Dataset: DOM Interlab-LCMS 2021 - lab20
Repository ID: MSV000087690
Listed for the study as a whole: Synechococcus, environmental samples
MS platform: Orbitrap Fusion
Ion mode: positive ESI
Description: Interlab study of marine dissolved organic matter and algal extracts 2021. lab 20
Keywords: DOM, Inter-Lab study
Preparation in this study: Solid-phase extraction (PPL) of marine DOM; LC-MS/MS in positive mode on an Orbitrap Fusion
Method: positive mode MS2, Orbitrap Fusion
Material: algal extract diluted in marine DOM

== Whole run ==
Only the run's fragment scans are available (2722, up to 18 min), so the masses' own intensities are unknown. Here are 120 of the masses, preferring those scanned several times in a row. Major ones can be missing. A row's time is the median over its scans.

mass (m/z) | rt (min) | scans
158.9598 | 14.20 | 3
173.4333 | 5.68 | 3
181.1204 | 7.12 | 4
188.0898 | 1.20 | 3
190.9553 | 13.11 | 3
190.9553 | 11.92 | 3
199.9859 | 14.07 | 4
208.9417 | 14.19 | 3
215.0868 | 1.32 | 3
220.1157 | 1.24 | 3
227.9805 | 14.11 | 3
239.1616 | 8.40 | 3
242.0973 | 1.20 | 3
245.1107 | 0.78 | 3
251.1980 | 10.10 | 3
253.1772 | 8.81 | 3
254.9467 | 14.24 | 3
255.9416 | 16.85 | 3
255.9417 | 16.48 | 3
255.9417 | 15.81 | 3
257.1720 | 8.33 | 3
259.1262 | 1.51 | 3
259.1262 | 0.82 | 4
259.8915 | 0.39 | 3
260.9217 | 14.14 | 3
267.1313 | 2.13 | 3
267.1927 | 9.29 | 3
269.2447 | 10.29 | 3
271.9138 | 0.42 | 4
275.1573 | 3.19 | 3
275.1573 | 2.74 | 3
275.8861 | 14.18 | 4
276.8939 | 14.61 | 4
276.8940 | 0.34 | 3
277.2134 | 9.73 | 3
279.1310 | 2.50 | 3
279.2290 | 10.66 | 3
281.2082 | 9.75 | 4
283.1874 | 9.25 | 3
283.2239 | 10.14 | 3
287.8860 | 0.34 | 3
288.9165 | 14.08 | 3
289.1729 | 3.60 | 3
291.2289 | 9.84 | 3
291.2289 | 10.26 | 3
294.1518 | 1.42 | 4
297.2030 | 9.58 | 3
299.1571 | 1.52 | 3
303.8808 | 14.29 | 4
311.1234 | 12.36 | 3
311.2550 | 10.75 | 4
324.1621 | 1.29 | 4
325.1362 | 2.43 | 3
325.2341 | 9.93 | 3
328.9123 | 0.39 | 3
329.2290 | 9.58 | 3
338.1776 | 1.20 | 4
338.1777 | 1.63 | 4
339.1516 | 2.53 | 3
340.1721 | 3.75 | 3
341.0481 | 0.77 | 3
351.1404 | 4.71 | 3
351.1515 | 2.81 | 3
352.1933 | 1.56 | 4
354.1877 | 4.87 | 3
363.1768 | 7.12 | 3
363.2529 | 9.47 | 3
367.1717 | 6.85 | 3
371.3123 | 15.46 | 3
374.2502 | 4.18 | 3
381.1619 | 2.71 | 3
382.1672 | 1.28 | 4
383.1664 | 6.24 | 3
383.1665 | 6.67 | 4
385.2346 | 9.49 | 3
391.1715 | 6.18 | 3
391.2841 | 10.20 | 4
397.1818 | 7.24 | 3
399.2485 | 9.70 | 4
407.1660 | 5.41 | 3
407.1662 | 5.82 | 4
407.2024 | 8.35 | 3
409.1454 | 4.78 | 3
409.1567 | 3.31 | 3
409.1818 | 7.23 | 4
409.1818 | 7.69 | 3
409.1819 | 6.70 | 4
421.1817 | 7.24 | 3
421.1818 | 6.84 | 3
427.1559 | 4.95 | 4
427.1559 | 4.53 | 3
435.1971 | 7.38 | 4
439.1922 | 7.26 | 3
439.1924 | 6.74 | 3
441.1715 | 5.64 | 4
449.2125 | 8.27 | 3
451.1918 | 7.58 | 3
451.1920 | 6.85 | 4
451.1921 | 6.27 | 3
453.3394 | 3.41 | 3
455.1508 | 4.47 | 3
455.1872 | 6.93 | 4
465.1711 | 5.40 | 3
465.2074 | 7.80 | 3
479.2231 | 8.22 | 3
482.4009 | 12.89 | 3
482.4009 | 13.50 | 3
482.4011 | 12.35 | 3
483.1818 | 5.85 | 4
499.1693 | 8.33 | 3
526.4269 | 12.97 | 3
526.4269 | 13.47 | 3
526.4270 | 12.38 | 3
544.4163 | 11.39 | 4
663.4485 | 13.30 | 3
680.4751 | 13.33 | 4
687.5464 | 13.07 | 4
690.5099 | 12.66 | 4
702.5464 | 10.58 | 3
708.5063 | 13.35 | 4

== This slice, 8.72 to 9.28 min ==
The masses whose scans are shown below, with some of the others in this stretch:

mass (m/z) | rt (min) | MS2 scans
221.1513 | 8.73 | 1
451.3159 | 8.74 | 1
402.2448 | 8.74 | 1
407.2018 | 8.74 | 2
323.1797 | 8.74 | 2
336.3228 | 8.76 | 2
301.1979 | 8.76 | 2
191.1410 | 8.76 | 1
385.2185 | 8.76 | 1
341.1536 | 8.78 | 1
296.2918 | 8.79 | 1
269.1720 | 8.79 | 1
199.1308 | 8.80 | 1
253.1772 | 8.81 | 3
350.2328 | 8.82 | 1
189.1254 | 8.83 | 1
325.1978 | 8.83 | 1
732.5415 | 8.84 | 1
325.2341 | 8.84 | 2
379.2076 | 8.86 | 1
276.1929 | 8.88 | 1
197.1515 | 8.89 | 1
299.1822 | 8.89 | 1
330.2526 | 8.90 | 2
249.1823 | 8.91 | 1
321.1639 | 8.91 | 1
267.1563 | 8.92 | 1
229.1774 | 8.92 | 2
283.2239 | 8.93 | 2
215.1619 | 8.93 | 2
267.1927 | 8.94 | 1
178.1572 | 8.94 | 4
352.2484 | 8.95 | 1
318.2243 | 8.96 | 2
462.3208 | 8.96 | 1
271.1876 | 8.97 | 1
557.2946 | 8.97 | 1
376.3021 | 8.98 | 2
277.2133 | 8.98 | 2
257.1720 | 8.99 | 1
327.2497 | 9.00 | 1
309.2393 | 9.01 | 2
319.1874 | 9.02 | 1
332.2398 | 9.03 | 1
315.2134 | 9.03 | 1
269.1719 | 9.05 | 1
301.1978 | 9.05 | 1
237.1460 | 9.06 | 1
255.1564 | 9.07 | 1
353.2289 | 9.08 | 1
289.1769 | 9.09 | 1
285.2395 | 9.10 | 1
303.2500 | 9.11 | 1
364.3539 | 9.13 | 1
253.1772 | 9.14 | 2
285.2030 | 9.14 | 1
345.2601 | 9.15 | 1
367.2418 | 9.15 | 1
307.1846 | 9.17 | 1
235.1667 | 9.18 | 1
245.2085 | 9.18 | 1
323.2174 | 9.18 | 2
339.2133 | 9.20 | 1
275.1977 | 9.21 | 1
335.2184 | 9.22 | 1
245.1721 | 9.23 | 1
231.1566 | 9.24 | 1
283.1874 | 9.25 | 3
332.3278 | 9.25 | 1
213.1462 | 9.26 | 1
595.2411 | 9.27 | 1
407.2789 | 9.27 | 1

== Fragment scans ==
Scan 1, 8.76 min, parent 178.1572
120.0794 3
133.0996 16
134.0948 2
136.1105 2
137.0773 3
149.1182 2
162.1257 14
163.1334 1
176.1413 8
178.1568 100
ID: C12H20N+; most likely C12H19N as [M+H]+. No structure assigned. Class: Benzene and substituted derivatives.
Chance of each structure for C12H19N [M+H]+: 2,6-Diisopropylaniline, CC(C)c1cccc(C(C)C)c1N, p=0.31; something else, p=0.69
Peak formulas, by exact mass: 178.1568 C12H20N+ precursor; 162.1257 C11H16N+ loss of CH4; 149.1182 C10H15N+•; 136.1105 C9H14N+ loss of C3H6; 134.0948 C9H12N+ loss of C3H8; 133.0996 C10H13+ loss of C2H7N; 120.0794 C8H10N+ loss of C4H10

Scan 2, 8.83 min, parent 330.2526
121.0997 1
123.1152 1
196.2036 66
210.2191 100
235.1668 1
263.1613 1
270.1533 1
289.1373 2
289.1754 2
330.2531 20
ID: Ranked ion formulas (unconfirmed): C18H37NO2P+, score 0.11.

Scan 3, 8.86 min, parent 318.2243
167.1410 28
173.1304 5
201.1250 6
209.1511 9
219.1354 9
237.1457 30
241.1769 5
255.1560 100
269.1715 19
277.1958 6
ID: C16H32NO5+; most likely C16H28O5 as [M+NH4]+. No structure assigned.
Chance of each structure for C16H28O5 [M+NH4]+: dimethyl 3-oxotetradecanedioate, COC(=O)CCCCCCCCCCC(=O)CC(=O)OC, p=0.33; something else, p=0.67
Peak formulas, by exact mass: 269.1715 C15H25O4+; 255.1560 C14H23O4+; 241.1769 C14H25O3+ loss of C2H7NO2; 237.1457 C14H21O3+; 219.1354 C14H19O2+; 209.1511 C13H21O2+; 201.1250 C14H17O+; 173.1304 C13H17+; 167.1410 C11H19O+

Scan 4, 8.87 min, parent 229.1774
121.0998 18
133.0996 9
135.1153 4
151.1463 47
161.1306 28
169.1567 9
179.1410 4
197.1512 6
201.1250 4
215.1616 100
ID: C13H25O3+; most likely C13H24O3 as [M+H]+. No structure assigned.
Peak formulas, by exact mass: 215.1616 C12H23O3+ loss of CH2; 197.1512 C12H21O2+ loss of CH4O; 169.1567 C11H21O+ loss of C2H4O2; 161.1306 C12H17+; 151.1463 C11H19+ loss of C2H6O3; 135.1153 C10H15+; 133.0996 C10H13+; 121.0998 C9H13+

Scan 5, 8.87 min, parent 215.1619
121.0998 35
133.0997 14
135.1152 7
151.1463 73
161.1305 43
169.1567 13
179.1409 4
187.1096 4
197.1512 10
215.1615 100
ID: Composition C12H23O3+; not identified further.
Peak formulas, by exact mass: 215.1615 C12H23O3+ precursor; 197.1512 C12H21O2+ loss of H2O; 179.1409 C12H19O+ loss of 2 H2O; 169.1567 C11H21O+ loss of CH2O2; 161.1305 C12H17+ loss of 3 H2O; 151.1463 C11H19+ loss of CH2O2 + H2O; 135.1152 C10H15+; 133.0997 C10H13+; 121.0998 C9H13+

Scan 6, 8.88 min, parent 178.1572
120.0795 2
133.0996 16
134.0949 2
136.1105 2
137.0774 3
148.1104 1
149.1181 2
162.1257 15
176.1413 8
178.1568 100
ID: C12H20N+; most likely C12H19N as [M+H]+. No structure assigned. Class: Benzene and substituted derivatives.
Chance of each structure for C12H19N [M+H]+: 2,6-Diisopropylaniline, CC(C)c1cccc(C(C)C)c1N, p=0.31; something else, p=0.69
Peak formulas, by exact mass: 178.1568 C12H20N+ precursor; 162.1257 C11H16N+ loss of CH4; 149.1181 C10H15N+•; 148.1104 C10H14N+ loss of C2H6; 136.1105 C9H14N+ loss of C3H6; 134.0949 C9H12N+ loss of C3H8; 133.0996 C10H13+ loss of C2H7N; 120.0795 C8H10N+ loss of C4H10

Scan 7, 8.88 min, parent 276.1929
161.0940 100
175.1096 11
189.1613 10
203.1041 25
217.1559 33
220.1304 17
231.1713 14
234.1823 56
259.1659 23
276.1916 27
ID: Composition C17H26NO2+; not identified further.
Peak formulas, by exact mass: 276.1916 C17H26NO2+ precursor; 259.1659 C17H23O2+ loss of NH3; 234.1823 C15H24NO+ loss of C2H2O; 231.1713 C16H23O+ loss of CH3NO; 220.1304 C13H18NO2+ loss of C4H8; 217.1559 C15H21O+ loss of C2H5NO; 203.1041 C13H15O2+ loss of C4H11N; 189.1613 C14H21+ loss of C3H5NO2; 175.1096 C12H15O+; 161.0940 C11H13O+

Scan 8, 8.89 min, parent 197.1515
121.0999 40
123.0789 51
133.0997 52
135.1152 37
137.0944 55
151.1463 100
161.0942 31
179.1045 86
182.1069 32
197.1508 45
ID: Composition C12H21O2+; not identified further.
Peak formulas, by exact mass: 197.1508 C12H21O2+ precursor; 151.1463 C11H19+ loss of CH2O2; 137.0944 C9H13O+ loss of C3H8O; 135.1152 C10H15+ loss of C2H6O2; 133.0997 C10H13+; 123.0789 C8H11O+ loss of C4H10O; 121.0999 C9H13+ loss of C3H8O2

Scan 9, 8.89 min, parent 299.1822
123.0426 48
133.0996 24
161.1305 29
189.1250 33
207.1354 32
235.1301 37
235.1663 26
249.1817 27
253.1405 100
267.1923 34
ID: Composition C16H27O5+; not identified further.
Peak formulas, by exact mass: 253.1405 C14H21O4+ loss of C2H6O; 235.1663 C15H23O2+ loss of CH2O2 + H2O; 235.1301 C14H19O3+; 207.1354 C13H19O2+ loss of C3H8O3; 189.1250 C13H17O+; 161.1305 C12H17+; 133.0996 C10H13+; 123.0426 C7H7O2+

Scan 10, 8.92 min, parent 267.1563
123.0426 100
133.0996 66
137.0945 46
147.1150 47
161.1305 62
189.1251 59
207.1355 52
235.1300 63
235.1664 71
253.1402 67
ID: Composition C15H23O4+; not identified further.
Peak formulas, by exact mass: 253.1402 C14H21O4+ loss of CH2; 235.1300 C14H19O3+ loss of CH4O; 207.1355 C13H19O2+ loss of C2H4O2; 189.1251 C13H17O+ loss of C2H6O3; 161.1305 C12H17+; 147.1150 C11H15+; 137.0945 C9H13O+; 133.0996 C10H13+; 123.0426 C7H7O2+

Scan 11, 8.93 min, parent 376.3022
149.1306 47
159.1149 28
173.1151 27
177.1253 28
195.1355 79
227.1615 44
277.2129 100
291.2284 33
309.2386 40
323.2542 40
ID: C20H42NO5+; most likely C20H38O5 as [M+NH4]+. No structure assigned.
Peak formulas, by exact mass: 323.2542 C20H35O3+ loss of 2 H2O + NH3; 309.2386 C19H33O3+; 291.2284 C19H31O2+; 277.2129 C18H29O2+; 195.1355 C12H19O2+; 177.1253 C12H17O+; 173.1151 C9H17O3+; 159.1149 C12H15+; 149.1306 C11H17+

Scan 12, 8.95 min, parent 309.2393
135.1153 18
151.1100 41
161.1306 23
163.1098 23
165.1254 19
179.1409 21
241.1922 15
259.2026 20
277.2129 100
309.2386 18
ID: Composition C19H33O3+; not identified further. Class: Fatty Acyls.
Peak formulas, by exact mass: 309.2386 C19H33O3+ precursor; 277.2129 C18H29O2+ loss of CH4O; 259.2026 C18H27O+; 241.1922 C18H25+; 179.1409 C12H19O+; 165.1254 C11H17O+; 163.1098 C11H15O+; 161.1306 C12H17+; 151.1100 C10H15O+; 135.1153 C10H15+

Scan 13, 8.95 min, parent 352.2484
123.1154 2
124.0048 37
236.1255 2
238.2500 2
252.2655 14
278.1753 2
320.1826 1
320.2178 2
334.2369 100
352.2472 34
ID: C17H38NO4S+; most likely C17H37NO4S as [M+H]+. No structure assigned. Class: Organic sulfonic acids and derivatives.
Chance of each structure for C17H37NO4S [M+H]+: Capnine, CC(C)CCCCCCCCCCCC(O)C(N)CS(=O)(=O)O, p=0.22; CCCCCCCCCCCCCCC(O)C(N)CS(=O)(=O)O (in silico), p=0.07; something else, p=0.71
Peak formulas, by exact mass: 352.2472 C17H38NO4S+ precursor; 334.2369 C17H36NO3S+ loss of H2O; 252.2655 C17H34N+; 124.0048 C2H6NO3S+

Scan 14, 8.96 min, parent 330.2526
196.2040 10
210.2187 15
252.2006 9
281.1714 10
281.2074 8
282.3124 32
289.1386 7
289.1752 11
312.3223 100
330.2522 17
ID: No annotation.

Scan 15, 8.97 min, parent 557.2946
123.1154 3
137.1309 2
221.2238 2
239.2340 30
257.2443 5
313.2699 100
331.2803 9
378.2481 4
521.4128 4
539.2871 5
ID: A weak lead: SQMG 16:0, C25H48O11S, [M+H]+.
Peak formulas, by exact mass: 331.2803 C19H39O4+; 313.2699 C19H37O3+; 257.2443 C16H33O2+; 239.2340 C16H31O+

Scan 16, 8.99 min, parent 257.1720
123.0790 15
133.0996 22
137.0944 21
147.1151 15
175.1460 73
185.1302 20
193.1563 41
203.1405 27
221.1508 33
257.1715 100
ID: Composition C14H25O4+; not identified further.
Peak formulas, by exact mass: 257.1715 C14H25O4+ precursor; 221.1508 C14H21O2+ loss of 2 H2O; 203.1405 C14H19O+ loss of 3 H2O; 193.1563 C13H21O+ loss of CH2O2 + H2O; 185.1302 C14H17+; 175.1460 C13H19+; 147.1151 C11H15+; 137.0944 C9H13O+; 133.0996 C10H13+; 123.0790 C8H11O+

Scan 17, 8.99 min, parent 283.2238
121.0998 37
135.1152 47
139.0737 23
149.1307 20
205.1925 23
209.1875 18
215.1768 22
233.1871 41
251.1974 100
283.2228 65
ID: Composition C17H31O3+; not identified further.
Peak formulas, by exact mass: 283.2228 C17H31O3+ precursor; 251.1974 C16H27O2+ loss of CH4O; 233.1871 C16H25O+; 215.1768 C16H23+; 209.1875 C14H25O+ loss of C3H6O2; 205.1925 C15H25+ loss of C2H6O3; 149.1307 C11H17+; 139.0737 C8H11O2+; 135.1152 C10H15+; 121.0998 C9H13+

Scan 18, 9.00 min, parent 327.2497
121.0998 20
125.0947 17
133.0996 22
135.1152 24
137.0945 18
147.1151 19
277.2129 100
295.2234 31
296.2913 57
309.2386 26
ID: C19H35O4+; most likely C19H34O4 as [M+H]+. No structure assigned.
Peak formulas, by exact mass: 309.2386 C19H33O3+ loss of H2O; 295.2234 C18H31O3+ loss of CH4O; 277.2129 C18H29O2+; 147.1151 C11H15+; 137.0945 C9H13O+; 135.1152 C10H15+; 133.0996 C10H13+; 125.0947 C8H13O+; 121.0998 C9H13+

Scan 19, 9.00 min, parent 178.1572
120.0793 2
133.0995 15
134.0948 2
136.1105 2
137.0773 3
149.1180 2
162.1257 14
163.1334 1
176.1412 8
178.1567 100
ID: C12H20N+; most likely C12H19N as [M+H]+. No structure assigned. Class: Benzene and substituted derivatives.
Chance of each structure for C12H19N [M+H]+: 2,6-Diisopropylaniline, CC(C)c1cccc(C(C)C)c1N, p=0.31; something else, p=0.69
Peak formulas, by exact mass: 178.1567 C12H20N+ precursor; 162.1257 C11H16N+ loss of CH4; 149.1180 C10H15N+•; 136.1105 C9H14N+ loss of C3H6; 134.0948 C9H12N+ loss of C3H8; 133.0995 C10H13+ loss of C2H7N; 120.0793 C8H10N+ loss of C4H10

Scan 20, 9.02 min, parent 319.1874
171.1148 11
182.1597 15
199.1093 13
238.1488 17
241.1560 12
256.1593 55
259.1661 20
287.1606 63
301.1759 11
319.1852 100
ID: Composition C19H27O4+; not identified further.
Peak formulas, by exact mass: 319.1852 C19H27O4+ precursor; 301.1759 C19H25O3+ loss of H2O; 287.1606 C18H23O3+ loss of CH4O; 259.1661 C17H23O2+ loss of C2H4O2; 241.1560 C17H21O+ loss of C2H6O3; 199.1093 C14H15O+; 171.1148 C13H15+

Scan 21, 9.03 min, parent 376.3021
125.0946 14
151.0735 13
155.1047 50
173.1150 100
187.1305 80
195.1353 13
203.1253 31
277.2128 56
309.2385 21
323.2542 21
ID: C20H42NO5+; most likely C20H38O5 as [M+NH4]+. No structure assigned. Class: Fatty Acyls.
Peak formulas, by exact mass: 323.2542 C20H35O3+ loss of 2 H2O + NH3; 309.2385 C19H33O3+; 277.2128 C18H29O2+; 203.1253 C10H19O4+; 195.1353 C12H19O2+; 187.1305 C10H19O3+; 173.1150 C9H17O3+; 155.1047 C9H15O2+; 151.0735 C9H11O2+; 125.0946 C8H13O+

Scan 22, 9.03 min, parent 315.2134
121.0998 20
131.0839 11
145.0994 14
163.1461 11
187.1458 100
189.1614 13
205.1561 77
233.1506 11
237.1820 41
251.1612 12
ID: C17H31O5+; most likely C17H30O5 as [M+H]+. No structure assigned.
Peak formulas, by exact mass: 251.1612 C15H23O3+; 237.1820 C15H25O2+ loss of C2H6O3; 233.1506 C15H21O2+; 205.1561 C14H21O+; 189.1614 C14H21+; 187.1458 C14H19+; 163.1461 C12H19+; 145.0994 C11H13+; 131.0839 C10H11+; 121.0998 C9H13+

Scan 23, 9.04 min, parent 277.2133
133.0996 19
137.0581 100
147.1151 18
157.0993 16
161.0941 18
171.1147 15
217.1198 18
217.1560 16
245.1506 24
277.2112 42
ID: Composition C18H29O2+; not identified further.
Peak formulas, by exact mass: 277.2112 C18H29O2+ precursor; 217.1560 C15H21O+ loss of C3H8O; 161.0941 C11H13O+; 147.1151 C11H15+; 137.0581 C8H9O2+; 133.0996 C10H13+

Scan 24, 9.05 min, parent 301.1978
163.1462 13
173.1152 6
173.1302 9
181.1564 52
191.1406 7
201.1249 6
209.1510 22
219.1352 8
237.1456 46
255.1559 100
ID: C16H29O5+; most likely C16H28O5 as [M+H]+. No structure assigned.
Peak formulas, by exact mass: 255.1559 C14H23O4+ loss of C2H6O; 237.1456 C14H21O3+; 219.1352 C14H19O2+; 209.1510 C13H21O2+ loss of C3H8O3; 201.1249 C14H17O+; 191.1406 C13H19O+; 181.1564 C12H21O+; 173.1302 C13H17+; 173.1152 C9H17O3+; 163.1462 C12H19+

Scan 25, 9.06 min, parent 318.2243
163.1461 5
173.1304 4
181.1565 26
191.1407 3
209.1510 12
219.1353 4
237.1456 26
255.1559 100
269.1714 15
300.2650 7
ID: Composition C16H32NO5+; not identified further.
Peak formulas, by exact mass: 269.1714 C15H25O4+; 255.1559 C14H23O4+; 237.1456 C14H21O3+; 219.1353 C14H19O2+; 209.1510 C13H21O2+; 181.1565 C12H21O+; 163.1461 C12H19+

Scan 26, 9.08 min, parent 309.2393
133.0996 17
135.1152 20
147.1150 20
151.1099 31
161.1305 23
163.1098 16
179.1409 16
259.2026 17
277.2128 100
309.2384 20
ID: Composition C19H33O3+; not identified further. Class: Fatty Acyls.
Peak formulas, by exact mass: 309.2384 C19H33O3+ precursor; 277.2128 C18H29O2+ loss of CH4O; 259.2026 C18H27O+; 179.1409 C12H19O+; 163.1098 C11H15O+; 161.1305 C12H17+; 151.1099 C10H15O+; 147.1150 C11H15+; 135.1152 C10H15+; 133.0996 C10H13+

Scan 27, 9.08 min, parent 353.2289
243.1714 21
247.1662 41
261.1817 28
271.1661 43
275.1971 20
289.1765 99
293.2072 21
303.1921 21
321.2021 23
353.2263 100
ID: C20H33O5+; most likely C20H32O5 as [M+H]+. No structure assigned.
Peak formulas, by exact mass: 353.2263 C20H33O5+ precursor; 321.2021 C19H29O4+ loss of CH4O; 303.1921 C19H27O3+; 293.2072 C18H29O3+ loss of C2H4O2; 289.1765 C18H25O3+; 275.1971 C18H27O2+ loss of C2H6O3; 271.1661 C18H23O2+; 261.1817 C17H25O2+ loss of C3H8O3; 247.1662 C16H23O2+; 243.1714 C17H23O+

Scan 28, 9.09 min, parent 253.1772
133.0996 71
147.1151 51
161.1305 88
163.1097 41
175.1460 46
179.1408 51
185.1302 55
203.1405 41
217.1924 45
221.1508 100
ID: Composition C15H25O3+; not identified further.
Peak formulas, by exact mass: 221.1508 C14H21O2+ loss of CH4O; 203.1405 C14H19O+; 185.1302 C14H17+; 179.1408 C12H19O+ loss of C3H6O2; 175.1460 C13H19+ loss of C2H6O3; 163.1097 C11H15O+ loss of C4H10O2; 161.1305 C12H17+ loss of C3H8O3; 147.1151 C11H15+; 133.0996 C10H13+

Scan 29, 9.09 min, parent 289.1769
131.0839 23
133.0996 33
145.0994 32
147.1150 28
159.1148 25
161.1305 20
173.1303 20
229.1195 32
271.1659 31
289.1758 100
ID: Composition C18H25O3+; not identified further.
Peak formulas, by exact mass: 289.1758 C18H25O3+ precursor; 271.1659 C18H23O2+ loss of H2O; 229.1195 C15H17O2+ loss of C3H8O; 173.1303 C13H17+; 161.1305 C12H17+; 159.1148 C12H15+; 147.1150 C11H15+; 145.0994 C11H13+; 133.0996 C10H13+; 131.0839 C10H11+

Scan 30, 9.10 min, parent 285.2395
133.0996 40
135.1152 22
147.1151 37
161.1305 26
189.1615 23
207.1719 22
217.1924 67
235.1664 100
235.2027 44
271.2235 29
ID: C17H33O3+; most likely C17H32O3 as [M+H]+. No structure assigned. Class: Fatty Acyls.
Peak formulas, by exact mass: 271.2235 C16H31O3+ loss of CH2; 235.2027 C16H27O+; 217.1924 C16H25+; 207.1719 C14H23O+; 189.1615 C14H21+; 147.1151 C11H15+; 135.1152 C10H15+; 133.0996 C10H13+

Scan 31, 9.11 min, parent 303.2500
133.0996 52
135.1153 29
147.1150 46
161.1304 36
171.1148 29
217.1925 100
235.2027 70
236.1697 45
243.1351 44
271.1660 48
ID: C17H35O4+; most likely C17H34O4 as [M+H]+. No structure assigned.

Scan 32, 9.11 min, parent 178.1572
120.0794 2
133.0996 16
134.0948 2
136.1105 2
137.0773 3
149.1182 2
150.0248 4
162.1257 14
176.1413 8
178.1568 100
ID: C12H20N+; most likely C12H19N as [M+H]+. No structure assigned. Class: Benzene and substituted derivatives.
Chance of each structure for C12H19N [M+H]+: 2,6-Diisopropylaniline, CC(C)c1cccc(C(C)C)c1N, p=0.30; something else, p=0.70
Peak formulas, by exact mass: 178.1568 C12H20N+ precursor; 162.1257 C11H16N+ loss of CH4; 149.1182 C10H15N+•; 136.1105 C9H14N+ loss of C3H6; 134.0948 C9H12N+ loss of C3H8; 133.0996 C10H13+ loss of C2H7N; 120.0794 C8H10N+ loss of C4H10

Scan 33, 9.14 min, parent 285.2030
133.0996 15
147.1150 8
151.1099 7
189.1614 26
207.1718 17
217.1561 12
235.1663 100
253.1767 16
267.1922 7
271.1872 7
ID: C16H29O4+; most likely C16H28O4 as [M+H]+. No structure assigned.
Peak formulas, by exact mass: 271.1872 C15H27O4+ loss of CH2; 267.1922 C16H27O3+ loss of H2O; 253.1767 C15H25O3+ loss of CH4O; 235.1663 C15H23O2+; 217.1561 C15H21O+; 207.1718 C14H23O+ loss of C2H6O3; 189.1614 C14H21+; 151.1099 C10H15O+; 147.1150 C11H15+; 133.0996 C10H13+

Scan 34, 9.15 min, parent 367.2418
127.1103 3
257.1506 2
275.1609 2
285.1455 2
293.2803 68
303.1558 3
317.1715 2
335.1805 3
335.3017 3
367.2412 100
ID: Tentative composition C19H36NaO5+. This ion alone may not settle the call.

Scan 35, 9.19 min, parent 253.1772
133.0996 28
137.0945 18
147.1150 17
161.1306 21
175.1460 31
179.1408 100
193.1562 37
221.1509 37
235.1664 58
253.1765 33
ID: Level 3: related to the [M+H]+ ion of Methyl jasmonate, CCC=CCC1C(=O)CCC1CC(=O)OC, with +C2H4 (+28.0313 Da). Ion C15H25O3+, neutral C15H24O3. The formula is firmer than the structure.
Peak formulas, by exact mass: 253.1765 C15H25O3+ precursor; 235.1664 C15H23O2+ loss of H2O; 221.1509 C14H21O2+ loss of CH4O; 193.1562 C13H21O+ loss of C2H4O2; 179.1408 C12H19O+ loss of C3H6O2; 175.1460 C13H19+ loss of C2H6O3; 161.1306 C12H17+ loss of C3H8O3; 147.1150 C11H15+; 137.0945 C9H13O+; 133.0996 C10H13+

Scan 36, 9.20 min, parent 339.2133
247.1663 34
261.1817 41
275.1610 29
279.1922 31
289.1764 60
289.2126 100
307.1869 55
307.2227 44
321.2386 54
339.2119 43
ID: Composition C19H31O5+; not identified further.
Peak formulas, by exact mass: 339.2119 C19H31O5+ precursor; 307.1869 C18H27O4+ loss of CH4O; 289.1764 C18H25O3+; 279.1922 C17H27O3+ loss of C2H4O2; 275.1610 C17H23O3+; 261.1817 C17H25O2+ loss of C2H6O3; 247.1663 C16H23O2+ loss of C3H8O3

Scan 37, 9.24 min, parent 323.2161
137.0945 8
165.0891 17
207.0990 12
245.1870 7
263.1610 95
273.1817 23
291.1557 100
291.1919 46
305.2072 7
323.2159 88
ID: Tentative composition C17H32NaO4+. This ion alone may not settle the call.

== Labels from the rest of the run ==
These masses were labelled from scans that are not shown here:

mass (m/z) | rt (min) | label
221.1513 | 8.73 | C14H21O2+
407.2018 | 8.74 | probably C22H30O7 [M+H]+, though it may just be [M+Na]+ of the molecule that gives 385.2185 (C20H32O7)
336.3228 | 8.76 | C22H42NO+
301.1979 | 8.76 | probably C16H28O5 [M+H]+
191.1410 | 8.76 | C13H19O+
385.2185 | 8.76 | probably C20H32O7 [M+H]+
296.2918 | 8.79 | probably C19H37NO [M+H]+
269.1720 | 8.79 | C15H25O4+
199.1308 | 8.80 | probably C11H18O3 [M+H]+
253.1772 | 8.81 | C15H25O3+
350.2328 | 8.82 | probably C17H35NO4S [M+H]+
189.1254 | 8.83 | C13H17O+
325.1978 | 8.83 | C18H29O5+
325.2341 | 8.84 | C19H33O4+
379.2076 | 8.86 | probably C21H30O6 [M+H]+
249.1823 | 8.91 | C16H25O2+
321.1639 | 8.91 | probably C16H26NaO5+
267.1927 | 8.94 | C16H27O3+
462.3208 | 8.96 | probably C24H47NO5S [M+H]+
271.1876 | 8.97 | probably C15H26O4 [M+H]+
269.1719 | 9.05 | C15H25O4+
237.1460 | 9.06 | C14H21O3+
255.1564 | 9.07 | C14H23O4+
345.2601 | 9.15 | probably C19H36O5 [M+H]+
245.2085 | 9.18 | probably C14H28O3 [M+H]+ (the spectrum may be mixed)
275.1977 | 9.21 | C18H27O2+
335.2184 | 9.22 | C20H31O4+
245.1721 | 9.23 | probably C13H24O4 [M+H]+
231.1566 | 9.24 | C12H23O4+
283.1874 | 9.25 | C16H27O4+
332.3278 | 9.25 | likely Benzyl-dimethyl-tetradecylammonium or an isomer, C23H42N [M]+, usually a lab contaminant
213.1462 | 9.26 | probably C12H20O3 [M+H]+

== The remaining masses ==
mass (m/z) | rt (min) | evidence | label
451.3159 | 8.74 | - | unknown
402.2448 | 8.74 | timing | probably [M+NH4]+ of the molecule that gives 385.2185 (C20H32O7)
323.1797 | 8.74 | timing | probably [M+Na]+ of the molecule that gives 301.1979 (C16H28O5)
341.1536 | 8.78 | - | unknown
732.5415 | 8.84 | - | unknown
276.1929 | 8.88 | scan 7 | C17H26NO2+
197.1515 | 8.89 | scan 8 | C12H21O2+
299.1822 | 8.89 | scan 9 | C16H27O5+
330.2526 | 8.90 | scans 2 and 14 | unknown
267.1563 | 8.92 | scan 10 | C15H23O4+
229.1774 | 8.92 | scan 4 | probably C13H24O3 [M+H]+
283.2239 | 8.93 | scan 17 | C17H31O3+
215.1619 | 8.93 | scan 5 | C12H23O3+
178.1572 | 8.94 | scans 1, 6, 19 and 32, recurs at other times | probably C12H19N [M+H]+ (perhaps background, or a peak's tail)
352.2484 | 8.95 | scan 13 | probably C17H37NO4S [M+H]+
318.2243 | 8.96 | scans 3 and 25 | probably C16H28O5 [M+NH4]+
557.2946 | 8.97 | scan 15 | tentatively SQMG 16:0, C25H48O11S [M+H]+
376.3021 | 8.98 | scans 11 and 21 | probably C20H38O5 [M+NH4]+
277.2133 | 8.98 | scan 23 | C18H29O2+
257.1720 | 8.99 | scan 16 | C14H25O4+
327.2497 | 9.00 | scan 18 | probably C19H34O4 [M+H]+
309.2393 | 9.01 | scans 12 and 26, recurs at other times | C19H33O3+ (perhaps background, or a peak's tail)
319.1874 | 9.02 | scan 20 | C19H27O4+
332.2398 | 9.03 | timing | probably [M+NH4]+ of the molecule that gives 315.2134 (C17H30O5)
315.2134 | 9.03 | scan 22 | probably C17H30O5 [M+H]+
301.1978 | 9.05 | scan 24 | probably C16H28O5 [M+H]+
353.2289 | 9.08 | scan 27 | probably C20H32O5 [M+H]+
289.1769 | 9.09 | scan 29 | C18H25O3+
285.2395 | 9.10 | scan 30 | probably C17H32O3 [M+H]+
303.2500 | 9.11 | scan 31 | probably C17H34O4 [M+H]+
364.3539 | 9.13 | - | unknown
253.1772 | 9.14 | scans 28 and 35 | probably C15H24O3 [M+H]+
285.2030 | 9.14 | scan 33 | probably C16H28O4 [M+H]+
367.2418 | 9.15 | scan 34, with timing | probably [M+Na]+ of the molecule that gives 345.2601 (C19H36O5)
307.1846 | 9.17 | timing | probably [M+Na]+ of the molecule that gives 285.2030 (C16H28O4)
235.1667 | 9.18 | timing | probably [M+H-H2O]+ of the molecule that gives 253.1772 (C15H24O3)
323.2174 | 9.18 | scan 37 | tentatively C17H32NaO4+
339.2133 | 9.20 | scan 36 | C19H31O5+
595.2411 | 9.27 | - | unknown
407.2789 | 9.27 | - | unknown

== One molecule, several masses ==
- At 8.76 min, 2 masses probably come from one molecule, C16H28O5: 301.1979 [M+H]+ and 323.1797 [M+Na]+.
- At 8.76 min, 2 masses probably come from one molecule, C20H32O7: 385.2185 [M+H]+ and 402.2448 [M+NH4]+.
- At 9.03 min, 2 masses probably come from one molecule, C17H30O5: 315.2134 [M+H]+ and 332.2398 [M+NH4]+.
- At 9.14 min, 2 masses probably come from one molecule, C15H24O3: 253.1772 [M+H]+ and 235.1667 [M+H-H2O]+.
- At 9.14 min, 2 masses probably come from one molecule, C16H28O4: 285.2030 [M+H]+ and 307.1846 [M+Na]+.
- At 9.15 min, 2 masses probably come from one molecule, C19H36O5: 345.2601 [M+H]+ and 367.2418 [M+Na]+.